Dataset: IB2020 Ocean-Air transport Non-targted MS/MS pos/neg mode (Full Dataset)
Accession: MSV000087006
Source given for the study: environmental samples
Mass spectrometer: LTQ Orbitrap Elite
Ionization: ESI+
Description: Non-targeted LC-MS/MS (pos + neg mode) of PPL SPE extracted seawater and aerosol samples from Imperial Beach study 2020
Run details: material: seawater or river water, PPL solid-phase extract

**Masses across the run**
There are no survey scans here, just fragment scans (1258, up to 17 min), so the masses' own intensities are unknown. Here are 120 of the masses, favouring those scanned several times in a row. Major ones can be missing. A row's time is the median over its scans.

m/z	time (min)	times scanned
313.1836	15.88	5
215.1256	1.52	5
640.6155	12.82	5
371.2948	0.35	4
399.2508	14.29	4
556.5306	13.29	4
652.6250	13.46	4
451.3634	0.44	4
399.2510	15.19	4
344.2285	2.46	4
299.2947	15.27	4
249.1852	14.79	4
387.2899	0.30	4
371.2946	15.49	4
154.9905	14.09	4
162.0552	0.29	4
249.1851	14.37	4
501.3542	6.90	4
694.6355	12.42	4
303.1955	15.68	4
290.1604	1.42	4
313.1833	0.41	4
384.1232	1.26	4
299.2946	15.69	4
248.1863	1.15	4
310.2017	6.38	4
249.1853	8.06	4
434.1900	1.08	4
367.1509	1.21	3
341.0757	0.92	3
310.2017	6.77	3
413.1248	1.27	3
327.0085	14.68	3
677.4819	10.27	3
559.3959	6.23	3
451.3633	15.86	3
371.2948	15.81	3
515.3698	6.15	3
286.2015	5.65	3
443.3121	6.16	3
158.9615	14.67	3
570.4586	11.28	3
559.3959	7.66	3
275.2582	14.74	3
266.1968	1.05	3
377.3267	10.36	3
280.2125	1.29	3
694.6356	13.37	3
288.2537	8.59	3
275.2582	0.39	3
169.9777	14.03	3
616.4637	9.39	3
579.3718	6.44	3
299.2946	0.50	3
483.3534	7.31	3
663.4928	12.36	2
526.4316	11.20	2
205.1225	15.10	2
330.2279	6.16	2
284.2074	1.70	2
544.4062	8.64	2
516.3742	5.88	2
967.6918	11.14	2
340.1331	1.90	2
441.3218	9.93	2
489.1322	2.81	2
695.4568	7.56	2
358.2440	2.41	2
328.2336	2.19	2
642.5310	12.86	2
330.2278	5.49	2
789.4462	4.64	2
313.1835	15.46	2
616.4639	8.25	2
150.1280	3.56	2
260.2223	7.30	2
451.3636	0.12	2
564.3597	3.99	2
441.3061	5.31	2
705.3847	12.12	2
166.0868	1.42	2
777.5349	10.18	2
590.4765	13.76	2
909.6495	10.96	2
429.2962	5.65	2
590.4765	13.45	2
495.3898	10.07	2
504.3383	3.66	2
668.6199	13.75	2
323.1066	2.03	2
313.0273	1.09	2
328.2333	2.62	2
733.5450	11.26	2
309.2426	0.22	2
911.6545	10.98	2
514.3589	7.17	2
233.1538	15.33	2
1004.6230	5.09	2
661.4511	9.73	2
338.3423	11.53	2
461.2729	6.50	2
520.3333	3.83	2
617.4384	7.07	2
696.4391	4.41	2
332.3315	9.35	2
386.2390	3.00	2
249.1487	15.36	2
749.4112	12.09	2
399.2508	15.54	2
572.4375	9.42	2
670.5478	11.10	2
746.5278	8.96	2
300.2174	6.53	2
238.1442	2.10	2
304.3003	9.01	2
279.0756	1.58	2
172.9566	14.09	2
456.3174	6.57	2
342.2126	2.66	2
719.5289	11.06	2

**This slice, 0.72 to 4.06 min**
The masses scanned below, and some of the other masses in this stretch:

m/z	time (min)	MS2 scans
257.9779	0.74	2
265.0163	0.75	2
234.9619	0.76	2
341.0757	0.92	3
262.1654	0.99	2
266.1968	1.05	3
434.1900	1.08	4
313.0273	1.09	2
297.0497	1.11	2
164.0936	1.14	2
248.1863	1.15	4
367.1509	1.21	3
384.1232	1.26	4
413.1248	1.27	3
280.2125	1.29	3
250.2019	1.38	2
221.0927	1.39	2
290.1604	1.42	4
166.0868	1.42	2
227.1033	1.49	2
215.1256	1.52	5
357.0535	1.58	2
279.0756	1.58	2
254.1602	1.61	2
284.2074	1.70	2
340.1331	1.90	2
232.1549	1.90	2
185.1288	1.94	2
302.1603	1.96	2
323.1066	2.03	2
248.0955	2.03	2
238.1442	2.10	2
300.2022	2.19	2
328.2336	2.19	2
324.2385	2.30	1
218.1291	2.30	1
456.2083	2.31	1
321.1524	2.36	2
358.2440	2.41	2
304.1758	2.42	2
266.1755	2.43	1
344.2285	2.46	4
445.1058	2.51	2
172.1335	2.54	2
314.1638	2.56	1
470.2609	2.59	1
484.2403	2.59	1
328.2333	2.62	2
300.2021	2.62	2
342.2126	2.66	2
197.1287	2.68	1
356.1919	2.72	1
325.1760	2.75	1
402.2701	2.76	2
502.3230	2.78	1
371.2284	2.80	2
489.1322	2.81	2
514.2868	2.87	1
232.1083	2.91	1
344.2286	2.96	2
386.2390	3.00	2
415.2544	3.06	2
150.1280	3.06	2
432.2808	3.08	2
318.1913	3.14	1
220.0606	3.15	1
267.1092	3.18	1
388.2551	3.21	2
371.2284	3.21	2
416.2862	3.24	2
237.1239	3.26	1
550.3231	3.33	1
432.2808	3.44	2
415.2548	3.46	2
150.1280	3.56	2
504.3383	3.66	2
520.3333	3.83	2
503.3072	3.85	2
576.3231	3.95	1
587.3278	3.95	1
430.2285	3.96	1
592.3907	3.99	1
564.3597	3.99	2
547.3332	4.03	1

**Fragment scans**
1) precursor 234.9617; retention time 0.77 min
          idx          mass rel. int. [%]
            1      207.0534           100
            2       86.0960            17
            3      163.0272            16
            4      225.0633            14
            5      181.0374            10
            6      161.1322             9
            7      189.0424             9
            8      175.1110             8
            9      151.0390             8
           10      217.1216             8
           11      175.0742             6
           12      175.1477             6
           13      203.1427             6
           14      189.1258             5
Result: Formula: undetermined. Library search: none.

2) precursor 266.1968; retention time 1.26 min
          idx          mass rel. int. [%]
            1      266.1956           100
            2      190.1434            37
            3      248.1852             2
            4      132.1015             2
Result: Best ion formula, uncertain: C12H28NO5+. Estimated probability 0.84.
Peak assignments:
  266.1956: precursor
  248.1852: C12H26NO4+ (loss of H2O)
  190.1434: C9H20NO3+ (loss of C3H8O2)
  132.1015: C6H14NO2+

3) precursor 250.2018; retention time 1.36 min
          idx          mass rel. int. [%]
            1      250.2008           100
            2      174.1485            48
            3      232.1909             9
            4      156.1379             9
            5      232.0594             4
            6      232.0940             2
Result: Neutral losses: H2O to 232.1909. Tentative formulas, best first: C12H28NO4+ 0.79. Top candidate: [M+H]+ of C12H27NO4. If C12H28NO4+: fragment formulas: 174.1485 C9H20NO2+, 156.1379 C9H18NO+. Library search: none.

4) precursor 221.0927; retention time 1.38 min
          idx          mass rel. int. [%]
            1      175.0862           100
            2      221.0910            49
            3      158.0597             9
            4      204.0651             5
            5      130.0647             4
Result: Ion formula C11H13N2O3+; adduct and structure open. Estimated probability 1.00. Likely class: Indoles and derivatives.
Peak assignments:
  221.0910: precursor
  204.0651: C11H10NO3+ (loss of NH3)
  175.0862: C10H11N2O+ (loss of CH2O2)
  158.0597: C10H8NO+ (loss of CH5NO2)
  130.0647: C9H8N+ (loss of C2H5NO3)

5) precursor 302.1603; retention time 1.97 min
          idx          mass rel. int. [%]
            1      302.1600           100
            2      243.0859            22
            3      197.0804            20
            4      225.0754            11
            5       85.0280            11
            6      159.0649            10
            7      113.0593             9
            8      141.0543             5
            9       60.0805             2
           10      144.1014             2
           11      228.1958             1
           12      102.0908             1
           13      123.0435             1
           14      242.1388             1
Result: CAR 7:2;O2, C14H23NO6, [M+H]+; acylcarnitine by its class-specific fragments.
Peak assignments:
  302.1600: precursor
  243.0859: C11H15O6+ (loss of C3H9N)
  242.1388: C12H20NO4+ (loss of C2H4O2)
  225.0754: C11H13O5+
  197.0804: C10H13O4+
  159.0649: C7H11O4+
  144.1014: C7H14NO2+
  141.0543: C7H9O3+
  123.0435: C7H7O2+
  113.0593: C6H9O2+
  102.0908: C5H12NO+
  85.0280: C4H5O2+
  60.0805: C3H10N+

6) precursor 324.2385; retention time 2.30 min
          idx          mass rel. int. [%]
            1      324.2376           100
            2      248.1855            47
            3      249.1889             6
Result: Likely formula C15H33NO6 ([M+H]+, ion C15H34NO6+). Estimated probability 0.99. Likely class: Organonitrogen compounds.
Peak assignments:
  324.2376: precursor
  248.1855: C12H26NO4+ (loss of C3H8O2)
Possible structures for C15H33NO6 [M+H]+ (probability):
  CC(O)COCCN(CCOCC(C)O)CCOCC(C)O 28%
  Tris(2-(2-methoxyethoxy)ethyl)amine, COCCOCCN(CCOCCOC)CCOCCOC 19%
  OCCCOCCN(CCOCCCO)CCOCCCO 11%
  CC(CO)OCCN(CCOC(C)CO)CCOC(C)CO 9%
  none of these 33%

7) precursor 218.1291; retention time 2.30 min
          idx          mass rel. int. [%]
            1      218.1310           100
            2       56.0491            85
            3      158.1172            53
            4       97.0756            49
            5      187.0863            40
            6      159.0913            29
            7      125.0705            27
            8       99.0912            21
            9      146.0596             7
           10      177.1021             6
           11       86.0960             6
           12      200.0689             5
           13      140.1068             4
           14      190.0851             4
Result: Neutral losses: CH5N to 187.0863. By mass alone: 159.0913 C10H11N2+, 140.1068 C8H14NO+, 125.0705 C6H9N2O+, 99.0912 C5H11N2+, 97.0756 C5H9N2+, 86.0960 C5H12N+, 56.0491 C3H6N+. Often a marker: 159.0913 (tryptophan immonium); isomers are possible. Formula: undetermined. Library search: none.

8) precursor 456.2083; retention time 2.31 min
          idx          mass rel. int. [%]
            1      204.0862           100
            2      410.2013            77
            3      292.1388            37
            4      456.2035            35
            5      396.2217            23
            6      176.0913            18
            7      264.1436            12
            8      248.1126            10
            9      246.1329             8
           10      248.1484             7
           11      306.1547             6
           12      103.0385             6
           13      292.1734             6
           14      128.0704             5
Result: Best ion formula, uncertain: C18H34NO12+. Estimated probability 0.63.
Peak assignments:
  456.2035: precursor
  410.2013: C17H32NO10+ (loss of CH2O2)
  306.1547: C13H24NO7+
  292.1734: C13H26NO6+
  292.1388: C12H22NO7+
  264.1436: C11H22NO6+
  248.1484: C11H22NO5+
  248.1126: C10H18NO6+
  246.1329: C11H20NO5+
  204.0862: C8H14NO5+
  176.0913: C7H14NO4+
  128.0704: C6H10NO2+
  103.0385: C4H7O3+

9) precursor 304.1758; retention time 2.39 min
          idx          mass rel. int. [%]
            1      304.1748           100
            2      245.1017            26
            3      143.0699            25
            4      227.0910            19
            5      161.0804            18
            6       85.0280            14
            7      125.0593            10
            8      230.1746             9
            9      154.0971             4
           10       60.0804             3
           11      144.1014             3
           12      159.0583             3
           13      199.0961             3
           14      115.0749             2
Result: CAR 7:1;O2, C14H25NO6, [M+H]+; acylcarnitine by its class-specific fragments.
Peak assignments:
  304.1748: precursor
  245.1017: C11H17O6+ (loss of C3H9N)
  230.1746: C12H24NO3+ (loss of C2H2O3)
  227.0910: C11H15O5+
  199.0961: C10H15O4+
  161.0804: C7H13O4+
  144.1014: C7H14NO2+
  143.0699: C7H11O3+
  125.0593: C7H9O2+
  115.0749: C6H11O2+
  85.0280: C4H5O2+
  60.0804: C3H10N+

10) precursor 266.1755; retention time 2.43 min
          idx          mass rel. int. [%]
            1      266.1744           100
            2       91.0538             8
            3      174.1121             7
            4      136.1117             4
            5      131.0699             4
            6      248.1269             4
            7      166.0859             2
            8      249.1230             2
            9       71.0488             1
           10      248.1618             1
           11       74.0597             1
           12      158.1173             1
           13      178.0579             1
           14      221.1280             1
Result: Ion formula C15H24NO3+; adduct and structure open. Estimated probability 1.00.
Peak assignments:
  266.1744: precursor
  174.1121: C8H16NO3+ (loss of C7H8)
  166.0859: C9H12NO2+
  158.1173: C8H16NO2+
  136.1117: C9H14N+
  131.0699: C6H11O3+
  91.0538: C7H7+
  74.0597: C3H8NO+
  71.0488: C4H7O+

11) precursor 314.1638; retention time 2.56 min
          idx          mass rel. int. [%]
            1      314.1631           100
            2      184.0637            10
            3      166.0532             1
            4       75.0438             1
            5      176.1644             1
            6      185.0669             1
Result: Likely formula C12H27NO6S ([M+H]+, ion C12H28NO6S+). Estimated probability 0.82. Likely class: Organic sulfonic acids and derivatives.
Peak assignments:
  314.1631: precursor
  184.0637: C5H14NO4S+
  176.1644: C9H22NO2+
  166.0532: C5H12NO3S+
  75.0438: C3H7O2+

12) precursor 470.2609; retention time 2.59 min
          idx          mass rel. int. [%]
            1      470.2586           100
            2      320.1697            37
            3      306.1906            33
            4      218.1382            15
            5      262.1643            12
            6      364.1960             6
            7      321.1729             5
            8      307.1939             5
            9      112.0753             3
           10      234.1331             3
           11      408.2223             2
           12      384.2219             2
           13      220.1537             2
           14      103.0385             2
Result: Tentative formulas, best first: C21H44NO6S2+ 0.55. Top candidate: [M+H]+ of C21H43NO6S2. If C21H44NO6S2+: assigned ions: 408.2223 C19H38NO4S2+, 384.2219 C17H38NO4S2+, 364.1960 C17H34NO3S2+, 320.1697 C15H30NO2S2+, 220.1537 C10H22NO4+, 218.1382 C10H20NO4+, 112.0753 C6H10NO+, 103.0385 C4H7O3+. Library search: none.

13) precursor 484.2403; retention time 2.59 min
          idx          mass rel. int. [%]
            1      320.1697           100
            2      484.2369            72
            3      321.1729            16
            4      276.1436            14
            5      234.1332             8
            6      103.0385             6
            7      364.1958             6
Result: By mass alone: 103.0385 C4H7O3+. Tentative formulas, best first: C21H42NO7S2+ 0.09. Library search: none.

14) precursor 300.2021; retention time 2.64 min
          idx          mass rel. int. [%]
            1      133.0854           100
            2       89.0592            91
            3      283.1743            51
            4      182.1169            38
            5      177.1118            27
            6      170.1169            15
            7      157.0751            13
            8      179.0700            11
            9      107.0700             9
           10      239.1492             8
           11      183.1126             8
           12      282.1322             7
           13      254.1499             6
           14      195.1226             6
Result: Ion formula C12H30NO7+; adduct and structure open. Estimated probability 1.00. Likely class: Organooxygen compounds.
Peak assignments:
  283.1743: C12H27O7+ (loss of NH3)
  195.1226: C8H19O5+
  182.1169: C10H16NO2+
  170.1169: C9H16NO2+
  133.0854: C6H13O3+
  107.0700: C4H11O3+
  89.0592: C4H9O2+

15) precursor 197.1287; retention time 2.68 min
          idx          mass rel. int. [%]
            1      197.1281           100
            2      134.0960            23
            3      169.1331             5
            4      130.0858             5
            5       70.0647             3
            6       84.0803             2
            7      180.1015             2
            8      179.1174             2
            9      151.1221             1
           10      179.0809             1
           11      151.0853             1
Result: Ion formula C10H17N2O2+; adduct and structure open. Estimated probability 1.00. Likely class: Carboxylic acids and derivatives.
Peak assignments:
  197.1281: precursor
  180.1015: C10H14NO2+ (loss of NH3)
  179.1174: C10H15N2O+ (loss of H2O)
  169.1331: C9H17N2O+ (loss of CO)
  151.1221: C9H15N2+ (loss of CH2O2)
  151.0853: C8H11N2O+ (loss of C2H6O)
  134.0960: C9H12N+ (loss of CH5NO2)
  130.0858: C6H12NO2+ (loss of C4H5N)
  84.0803: C5H10N+
  70.0647: C4H8N+

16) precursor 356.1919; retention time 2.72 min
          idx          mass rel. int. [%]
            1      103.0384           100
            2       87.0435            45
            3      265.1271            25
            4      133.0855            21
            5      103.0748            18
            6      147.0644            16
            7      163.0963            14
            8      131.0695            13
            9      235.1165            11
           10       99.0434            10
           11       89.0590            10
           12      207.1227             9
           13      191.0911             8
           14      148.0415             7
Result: Likely formula C14H26O9 ([M+NH4]+, ion C14H30NO9+). Estimated probability 0.95.
Peak assignments:
  265.1271: C11H21O7+ (loss of C3H9NO2)
  235.1165: C10H19O6+
  207.1227: C9H19O5+
  191.0911: C8H15O5+
  163.0963: C7H15O4+
  147.0644: C6H11O4+
  133.0855: C6H13O3+
  131.0695: C6H11O3+
  103.0748: C5H11O2+
  103.0384: C4H7O3+
  99.0434: C5H7O2+
  89.0590: C4H9O2+
  87.0435: C4H7O2+
Possible structures for C14H26O9 [M+NH4]+ (probability):
  CCOC(=O)COCCOCCOCCOCCOCC(=O)O 12%
  COC(=O)CCOCCOCCOCCOCCOCC(=O)O 6%
  none of these 82%

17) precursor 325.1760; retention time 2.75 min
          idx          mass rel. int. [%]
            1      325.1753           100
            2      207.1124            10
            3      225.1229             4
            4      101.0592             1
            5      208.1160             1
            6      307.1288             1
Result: Best ion formula, uncertain: C16H25N2O5+. Estimated probability 0.62.
Peak assignments:
  325.1753: precursor
  225.1229: C11H17N2O3+
  207.1124: C11H15N2O2+
  101.0592: C5H9O2+

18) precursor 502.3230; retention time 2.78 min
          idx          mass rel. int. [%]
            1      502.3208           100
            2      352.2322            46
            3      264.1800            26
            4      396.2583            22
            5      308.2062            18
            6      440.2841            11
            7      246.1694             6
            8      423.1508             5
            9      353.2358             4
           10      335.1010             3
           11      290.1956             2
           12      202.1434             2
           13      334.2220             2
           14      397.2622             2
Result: Likely formula C22H47NO11 ([M+H]+, ion C22H48NO11+). Estimated probability 0.96. Likely class: Benzene and substituted derivatives.
Peak assignments:
  502.3208: precursor
  440.2841: C20H42NO9+ (loss of C2H6O2)
  396.2583: C18H38NO8+
  352.2322: C16H34NO7+
  308.2062: C14H30NO6+
  264.1800: C12H26NO5+
  246.1694: C12H24NO4+
  202.1434: C10H20NO3+
Possible structures for C22H47NO11 [M+H]+ (probability):
  OCCOCCOCCOCCN(CCOCCOCCO)CCOCCOCCOCCO (in silico) 16%
  OCCOCCOCCOCCOCCNCCOCCOCCOCCOCCOCCO 4%
  none of these 80%

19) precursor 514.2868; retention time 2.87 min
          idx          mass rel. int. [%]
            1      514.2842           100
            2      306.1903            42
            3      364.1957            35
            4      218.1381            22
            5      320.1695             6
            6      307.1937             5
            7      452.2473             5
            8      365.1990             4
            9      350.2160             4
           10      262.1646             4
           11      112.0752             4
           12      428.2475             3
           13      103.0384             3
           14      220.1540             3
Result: The ion is best explained as C22H44NO12+.
Peak assignments:
  514.2842: precursor
  452.2473: C20H38NO10+ (loss of C2H6O2)
  428.2475: C18H38NO10+ (loss of C4H6O2)
  364.1957: C16H30NO8+
  350.2160: C16H32NO7+
  320.1695: C14H26NO7+
  306.1903: C14H28NO6+
  262.1646: C12H24NO5+
  220.1540: C10H22NO4+
  218.1381: C10H20NO4+
  112.0752: C6H10NO+
  103.0384: C4H7O3+

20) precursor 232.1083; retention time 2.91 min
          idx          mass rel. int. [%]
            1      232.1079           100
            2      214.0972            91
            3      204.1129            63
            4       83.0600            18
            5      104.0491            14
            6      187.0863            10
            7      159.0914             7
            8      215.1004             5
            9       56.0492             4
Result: Putatively 4-Formylaminoantipyrine (C12H13N3O2, [M+H]+): Cc1c(NC=O)c(=O)n(-c2ccccc2)n1C. Belongs to Organoheterocyclic compounds / Azoles.
Peak assignments:
  232.1079: precursor
  214.0972: C12H12N3O+ (loss of H2O)
  204.1129: C11H14N3O+ (loss of CO)
  187.0863: C11H11N2O+ (loss of CH3NO)
  159.0914: C10H11N2+ (loss of C2H3NO2)
  104.0491: C7H6N+
  83.0600: C4H7N2+
  56.0492: C3H6N+

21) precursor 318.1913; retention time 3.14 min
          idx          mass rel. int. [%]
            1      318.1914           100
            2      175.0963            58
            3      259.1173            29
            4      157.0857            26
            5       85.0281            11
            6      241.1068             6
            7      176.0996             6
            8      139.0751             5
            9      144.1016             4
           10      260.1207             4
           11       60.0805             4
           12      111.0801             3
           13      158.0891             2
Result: Ion formula C15H28NO6+; adduct and structure open. Estimated probability 1.00. Likely class: Fatty Acyls.
Peak assignments:
  318.1914: precursor
  259.1173: C12H19O6+ (loss of C3H9N)
  241.1068: C12H17O5+
  175.0963: C8H15O4+
  157.0857: C8H13O3+
  144.1016: C7H14NO2+
  139.0751: C8H11O2+
  111.0801: C7H11O+
  85.0281: C4H5O2+
  60.0805: C3H10N+

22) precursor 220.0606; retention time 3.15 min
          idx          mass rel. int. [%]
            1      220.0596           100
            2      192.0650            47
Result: Likely formula C11H9NO4 ([M+H]+, ion C11H10NO4+). Estimated probability 0.83.
Peak assignments:
  220.0596: precursor
  192.0650: C10H10NO3+ (loss of CO)
Possible structures for C11H9NO4 [M+H]+ (probability):
  4-hydroxy-8-methoxyquinoline-2-carboxylic acid, COc1cccc2c(O)cc(C(=O)O)nc12 37%
  5-methoxy-1-oxo-2H-isoquinoline-3-carboxylic acid, COc1cccc2c(=O)[nH]c(C(=O)O)cc12 10%
  COc1cc2c(C(=O)O)nccc2cc1O (in silico) 3%
  none of these 50%

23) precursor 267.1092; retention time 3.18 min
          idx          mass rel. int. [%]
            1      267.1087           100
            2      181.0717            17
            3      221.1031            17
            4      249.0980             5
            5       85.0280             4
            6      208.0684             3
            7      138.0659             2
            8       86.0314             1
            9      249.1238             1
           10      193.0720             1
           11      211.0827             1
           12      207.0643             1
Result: C11H14N4O4, [M+H]+: 1-(3-carboxypropyl)-3,7-dimethylxanthine or an isomer (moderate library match). Cn1cnc2c1c(=O)n(CCCC(=O)O)c(=O)n2C. Belongs to Organoheterocyclic compounds / Imidazopyrimidines.
Peak assignments:
  267.1087: precursor
  249.0980: C11H13N4O3+ (loss of H2O)
  221.1031: C10H13N4O2+ (loss of CH2O2)
  193.0720: C8H9N4O2+ (loss of C3H6O2)
  181.0717: C7H9N4O2+ (loss of C4H6O2)
  138.0659: C6H8N3O+

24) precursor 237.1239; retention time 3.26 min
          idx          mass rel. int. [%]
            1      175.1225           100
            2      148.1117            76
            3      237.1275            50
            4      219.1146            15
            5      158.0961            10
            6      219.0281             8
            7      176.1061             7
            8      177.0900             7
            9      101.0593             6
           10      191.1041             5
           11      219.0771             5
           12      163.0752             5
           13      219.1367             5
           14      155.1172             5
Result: Ion formula C12H17N2O3+; adduct and structure open. Estimated probability 1.00.
Peak assignments:
  177.0900: C11H13O2+ (loss of CH4N2O)
  176.1061: C11H14NO+ (loss of CH3NO2)
  175.1225: C11H15N2+ (loss of CH2O3)
  163.0752: C10H11O2+ (loss of C2H6N2O)
  158.0961: C11H12N+ (loss of CH5NO3)
  155.1172: C8H15N2O+ (loss of C4H2O2)
  148.1117: C10H14N+ (loss of C2H3NO3)
  101.0593: C5H9O2+

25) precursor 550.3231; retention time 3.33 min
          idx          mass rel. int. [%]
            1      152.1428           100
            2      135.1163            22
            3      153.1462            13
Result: Tentative formulas, best first: C26H48NO11+ 0.51. Top candidate: [M+NH4]+ of C26H44O11. If C26H48NO11+: assigned product ions: 152.1428 C10H18N+, 135.1163 C10H15+. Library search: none.

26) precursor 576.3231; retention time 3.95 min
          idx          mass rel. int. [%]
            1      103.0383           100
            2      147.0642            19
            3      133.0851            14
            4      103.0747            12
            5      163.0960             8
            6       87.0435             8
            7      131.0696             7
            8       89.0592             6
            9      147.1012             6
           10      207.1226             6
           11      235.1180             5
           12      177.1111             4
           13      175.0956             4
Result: Likely formula C24H46O14 ([M+NH4]+, ion C24H50NO14+). Estimated probability 0.83. Likely class: Carboxylic acids and derivatives.
Peak assignments:
  207.1226: C9H19O5+
  177.1111: C8H17O4+
  175.0956: C8H15O4+
  163.0960: C7H15O4+
  147.1012: C7H15O3+
  147.0642: C6H11O4+
  133.0851: C6H13O3+
  131.0696: C6H11O3+
  103.0747: C5H11O2+
  103.0383: C4H7O3+
  89.0592: C4H9O2+
  87.0435: C4H7O2+
Possible structures for C24H46O14 [M+NH4]+ (probability):
  COC(=O)CCOCCOCCOCCOCCOCCOCCOCCOCCOCCOCC(=O)O 27%
  O=CCOCCOCCOCCOCCOCCOCCOCCOCCOCCOCCOCC(=O)O 14%
  CC(=O)OCCOCCOCCOCCOCCOCCOCCOCCOCCOCCOCC(=O)O 14%
  COC(=O)COCCOCCOCCOCCOCCOCCOCCOCCOCCOCC(=O)OC 4%
  none of these 41%

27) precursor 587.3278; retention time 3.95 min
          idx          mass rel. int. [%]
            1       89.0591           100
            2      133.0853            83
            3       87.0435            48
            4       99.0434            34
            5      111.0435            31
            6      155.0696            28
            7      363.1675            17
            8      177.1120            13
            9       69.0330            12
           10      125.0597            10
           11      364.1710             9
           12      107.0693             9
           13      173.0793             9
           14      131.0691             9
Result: Likely formula C26H50O14 ([M+H]+, ion C26H51O14+). Estimated probability 0.89.
Peak assignments:
  177.1120: C8H17O4+
  173.0793: C8H13O4+
  155.0696: C8H11O3+
  133.0853: C6H13O3+
  131.0691: C6H11O3+
  125.0597: C7H9O2+
  111.0435: C6H7O2+
  107.0693: C4H11O3+
  99.0434: C5H7O2+
  89.0591: C4H9O2+
  87.0435: C4H7O2+
  69.0330: C4H5O+
Possible structures for C26H50O14 [M+H]+ (probability):
  OCCOCCOCCOCCOCCOC1COC2C(OCCOCCOCCOCCOCCO)COC12 (in silico) 9%
  O=C(CCCCC(=O)OCCOCCOCCOCCOCCO)OCCOCCOCCOCCOCCO (in silico) 4%
  none of these 87%

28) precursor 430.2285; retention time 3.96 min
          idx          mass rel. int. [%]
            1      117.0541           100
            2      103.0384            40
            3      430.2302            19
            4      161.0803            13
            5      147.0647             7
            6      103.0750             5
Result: [M+NH4]+ of C17H32O11, probably COC(=O)COCCOCCOCCOCCOCCOCCOCC(=O)O. Estimated probability 0.72. Likely class: Carboxylic acids and derivatives.
Peak assignments:
  430.2302: precursor
  161.0803: C7H13O4+ (piece *CCOCCOCC(=O)OC)
  147.0647: C6H11O4+
  117.0541: C5H9O3+ (piece *CCOCC(=O)OC)
  103.0750: C5H11O2+
  103.0384: C4H7O3+
Possible structures for C17H32O11 [M+NH4]+ (probability):
  COC(=O)COCCOCCOCCOCCOCCOCCOCC(=O)O 72%
  none of these 28%

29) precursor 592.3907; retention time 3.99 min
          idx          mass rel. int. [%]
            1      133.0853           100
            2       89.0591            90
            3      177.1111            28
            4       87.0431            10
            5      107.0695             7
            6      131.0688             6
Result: Likely formula C26H54O13 ([M+NH4]+, ion C26H58NO13+). Estimated probability 0.75. Likely class: Organooxygen compounds.
Peak assignments:
  177.1111: C8H17O4+
  133.0853: C6H13O3+
  131.0688: C6H11O3+
  107.0695: C4H11O3+
  89.0591: C4H9O2+
  87.0431: C4H7O2+
Possible structures for C26H54O13 [M+NH4]+ (probability):
  CCOCCOCCOCCOCCOCCOCCOCCOCCOCCOCCOCCOCCO 43%
  OCCOCCOCCOCCOCCOCCCCOCCOCCOCCOCCOCCOCCO 5%
  none of these 52%

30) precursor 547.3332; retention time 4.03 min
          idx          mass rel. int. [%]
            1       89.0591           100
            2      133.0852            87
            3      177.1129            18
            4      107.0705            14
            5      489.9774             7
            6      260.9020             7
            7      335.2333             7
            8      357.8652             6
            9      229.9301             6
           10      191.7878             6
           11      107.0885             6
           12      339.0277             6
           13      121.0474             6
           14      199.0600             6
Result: [M+H]+ of C24H50O13, probably dodecaethylene glycol, OCCOCCOCCOCCOCCOCCOCCOCCOCCOCCOCCOCCO. A better scan would help confirm this. Estimated probability 0.77.
Peak assignments:
  199.0600: C9H11O5+
  133.0852: C6H13O3+ (piece *CCOCCOCCO)
  107.0705: C4H11O3+ (piece *OCCOCCO)
  89.0591: C4H9O2+ (piece *CCOCCO)
Possible structures for C24H50O13 [M+H]+ (probability):
  dodecaethylene glycol, OCCOCCOCCOCCOCCOCCOCCOCCOCCOCCOCCOCCO 77%
  none of these 23%

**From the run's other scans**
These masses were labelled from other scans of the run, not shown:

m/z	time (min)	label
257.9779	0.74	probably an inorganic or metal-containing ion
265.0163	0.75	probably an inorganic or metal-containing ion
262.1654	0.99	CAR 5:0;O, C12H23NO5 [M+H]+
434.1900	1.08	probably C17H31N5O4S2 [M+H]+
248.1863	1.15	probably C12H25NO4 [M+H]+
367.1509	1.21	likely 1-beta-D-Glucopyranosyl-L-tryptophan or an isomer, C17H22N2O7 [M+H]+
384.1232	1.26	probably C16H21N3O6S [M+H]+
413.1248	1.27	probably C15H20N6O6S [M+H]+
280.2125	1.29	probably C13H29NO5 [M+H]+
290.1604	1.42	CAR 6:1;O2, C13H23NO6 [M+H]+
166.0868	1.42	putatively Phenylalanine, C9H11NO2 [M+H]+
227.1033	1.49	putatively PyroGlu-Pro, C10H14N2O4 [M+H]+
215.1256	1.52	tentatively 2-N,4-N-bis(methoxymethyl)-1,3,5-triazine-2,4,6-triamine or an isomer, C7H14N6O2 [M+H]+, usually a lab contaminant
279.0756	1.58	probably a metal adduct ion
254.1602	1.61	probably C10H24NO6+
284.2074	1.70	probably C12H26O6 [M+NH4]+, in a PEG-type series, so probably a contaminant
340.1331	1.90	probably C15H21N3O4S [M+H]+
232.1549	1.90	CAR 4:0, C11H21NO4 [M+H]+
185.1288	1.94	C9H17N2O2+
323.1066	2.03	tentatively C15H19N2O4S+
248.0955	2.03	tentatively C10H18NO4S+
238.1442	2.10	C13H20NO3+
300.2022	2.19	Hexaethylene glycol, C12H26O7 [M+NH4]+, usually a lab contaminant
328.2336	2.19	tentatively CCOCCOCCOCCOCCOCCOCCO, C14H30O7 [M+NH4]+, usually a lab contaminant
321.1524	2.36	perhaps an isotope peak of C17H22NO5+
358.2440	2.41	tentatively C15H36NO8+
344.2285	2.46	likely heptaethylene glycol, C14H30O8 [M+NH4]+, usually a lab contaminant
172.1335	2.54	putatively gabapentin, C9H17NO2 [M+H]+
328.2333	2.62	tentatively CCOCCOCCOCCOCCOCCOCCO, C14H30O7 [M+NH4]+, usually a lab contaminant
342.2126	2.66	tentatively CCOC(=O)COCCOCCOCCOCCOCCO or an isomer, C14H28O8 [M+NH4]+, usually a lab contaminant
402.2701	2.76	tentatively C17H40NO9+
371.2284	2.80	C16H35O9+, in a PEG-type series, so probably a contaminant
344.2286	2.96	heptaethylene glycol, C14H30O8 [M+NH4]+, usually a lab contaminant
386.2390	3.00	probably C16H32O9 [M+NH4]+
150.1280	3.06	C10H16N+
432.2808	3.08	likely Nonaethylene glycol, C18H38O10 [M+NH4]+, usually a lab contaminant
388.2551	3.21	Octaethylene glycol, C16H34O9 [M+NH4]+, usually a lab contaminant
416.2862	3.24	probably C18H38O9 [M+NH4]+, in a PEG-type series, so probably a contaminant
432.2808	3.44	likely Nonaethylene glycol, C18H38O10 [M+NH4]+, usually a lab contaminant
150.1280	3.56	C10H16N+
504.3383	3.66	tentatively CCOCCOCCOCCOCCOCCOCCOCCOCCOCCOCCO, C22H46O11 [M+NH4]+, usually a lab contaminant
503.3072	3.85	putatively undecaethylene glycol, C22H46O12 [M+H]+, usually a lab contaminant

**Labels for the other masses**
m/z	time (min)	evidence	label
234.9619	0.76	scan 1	unlabelled
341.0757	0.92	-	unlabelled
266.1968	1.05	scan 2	tentatively C12H28NO5+
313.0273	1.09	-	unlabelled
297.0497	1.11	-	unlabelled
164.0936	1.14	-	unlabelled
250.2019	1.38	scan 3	unlabelled
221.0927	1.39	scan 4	C11H13N2O3+
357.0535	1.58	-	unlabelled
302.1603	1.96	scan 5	CAR 7:2;O2, C14H23NO6 [M+H]+
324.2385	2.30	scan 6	probably C15H33NO6 [M+H]+
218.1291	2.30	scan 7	unlabelled
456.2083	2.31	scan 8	tentatively C18H34NO12+
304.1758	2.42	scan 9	CAR 7:1;O2, C14H25NO6 [M+H]+
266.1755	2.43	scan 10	C15H24NO3+
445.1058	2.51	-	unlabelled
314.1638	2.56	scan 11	probably C12H27NO6S [M+H]+
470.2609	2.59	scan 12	unlabelled
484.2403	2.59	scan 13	unlabelled
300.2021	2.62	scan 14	C12H30NO7+
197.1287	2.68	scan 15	C10H17N2O2+
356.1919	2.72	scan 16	probably C14H26O9 [M+NH4]+
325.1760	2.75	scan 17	tentatively C16H25N2O5+
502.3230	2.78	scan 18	probably C22H47NO11 [M+H]+
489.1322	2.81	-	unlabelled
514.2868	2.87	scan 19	C22H44NO12+
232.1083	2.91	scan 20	putatively 4-Formylaminoantipyrine, C12H13N3O2 [M+H]+
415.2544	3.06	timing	probably [M+H]+ of the molecule that gives 432.2808 (likely Nonaethylene glycol), usually a lab contaminant
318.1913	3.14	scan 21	C15H28NO6+
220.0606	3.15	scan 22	probably C11H9NO4 [M+H]+
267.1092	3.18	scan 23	tentatively 1-(3-carboxypropyl)-3,7-dimethylxanthine or an isomer, C11H14N4O4 [M+H]+
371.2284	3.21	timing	probably [M+H]+ of the molecule that gives 388.2551 (Octaethylene glycol), usually a lab contaminant
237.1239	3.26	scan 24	C12H17N2O3+
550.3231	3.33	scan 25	unlabelled
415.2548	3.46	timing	probably [M+H]+ of the molecule that gives 432.2808 (likely Nonaethylene glycol), usually a lab contaminant
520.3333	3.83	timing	probably [M+NH4]+ of the molecule that gives 503.3072 (putatively undecaethylene glycol), usually a lab contaminant
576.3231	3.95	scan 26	probably C24H46O14 [M+NH4]+
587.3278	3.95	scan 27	probably C26H50O14 [M+H]+
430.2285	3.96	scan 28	likely COC(=O)COCCOCCOCCOCCOCCOCCOCC(=O)O, C17H32O11 [M+NH4]+, usually a lab contaminant
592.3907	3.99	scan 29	probably C26H54O13 [M+NH4]+, in a PEG-type series, so probably a contaminant
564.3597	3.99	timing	probably [M+NH4]+ of the molecule that gives 547.3332 (likely dodecaethylene glycol), usually a lab contaminant
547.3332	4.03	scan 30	likely dodecaethylene glycol, C24H50O13 [M+H]+, usually a lab contaminant

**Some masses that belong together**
- At 3.08 min, 2 masses probably come from one molecule, likely Nonaethylene glycol (C18H38O10), usually a lab contaminant: 432.2808 [M+NH4]+ and 415.2544 [M+H]+.
- At 3.21 min, 2 masses probably come from one molecule, Octaethylene glycol (C16H34O9), usually a lab contaminant: 388.2551 [M+NH4]+ and 371.2284 [M+H]+.
- At 3.44 min, 2 masses probably come from one molecule, likely Nonaethylene glycol (C18H38O10), usually a lab contaminant: 432.2808 [M+NH4]+ and 415.2548 [M+H]+.
- At 3.85 min, 2 masses probably come from one molecule, putatively undecaethylene glycol (C22H46O12), usually a lab contaminant: 503.3072 [M+H]+ and 520.3333 [M+NH4]+.
- At 4.03 min, 2 masses probably come from one molecule, likely dodecaethylene glycol (C24H50O13), usually a lab contaminant: 547.3332 [M+H]+ and 564.3597 [M+NH4]+.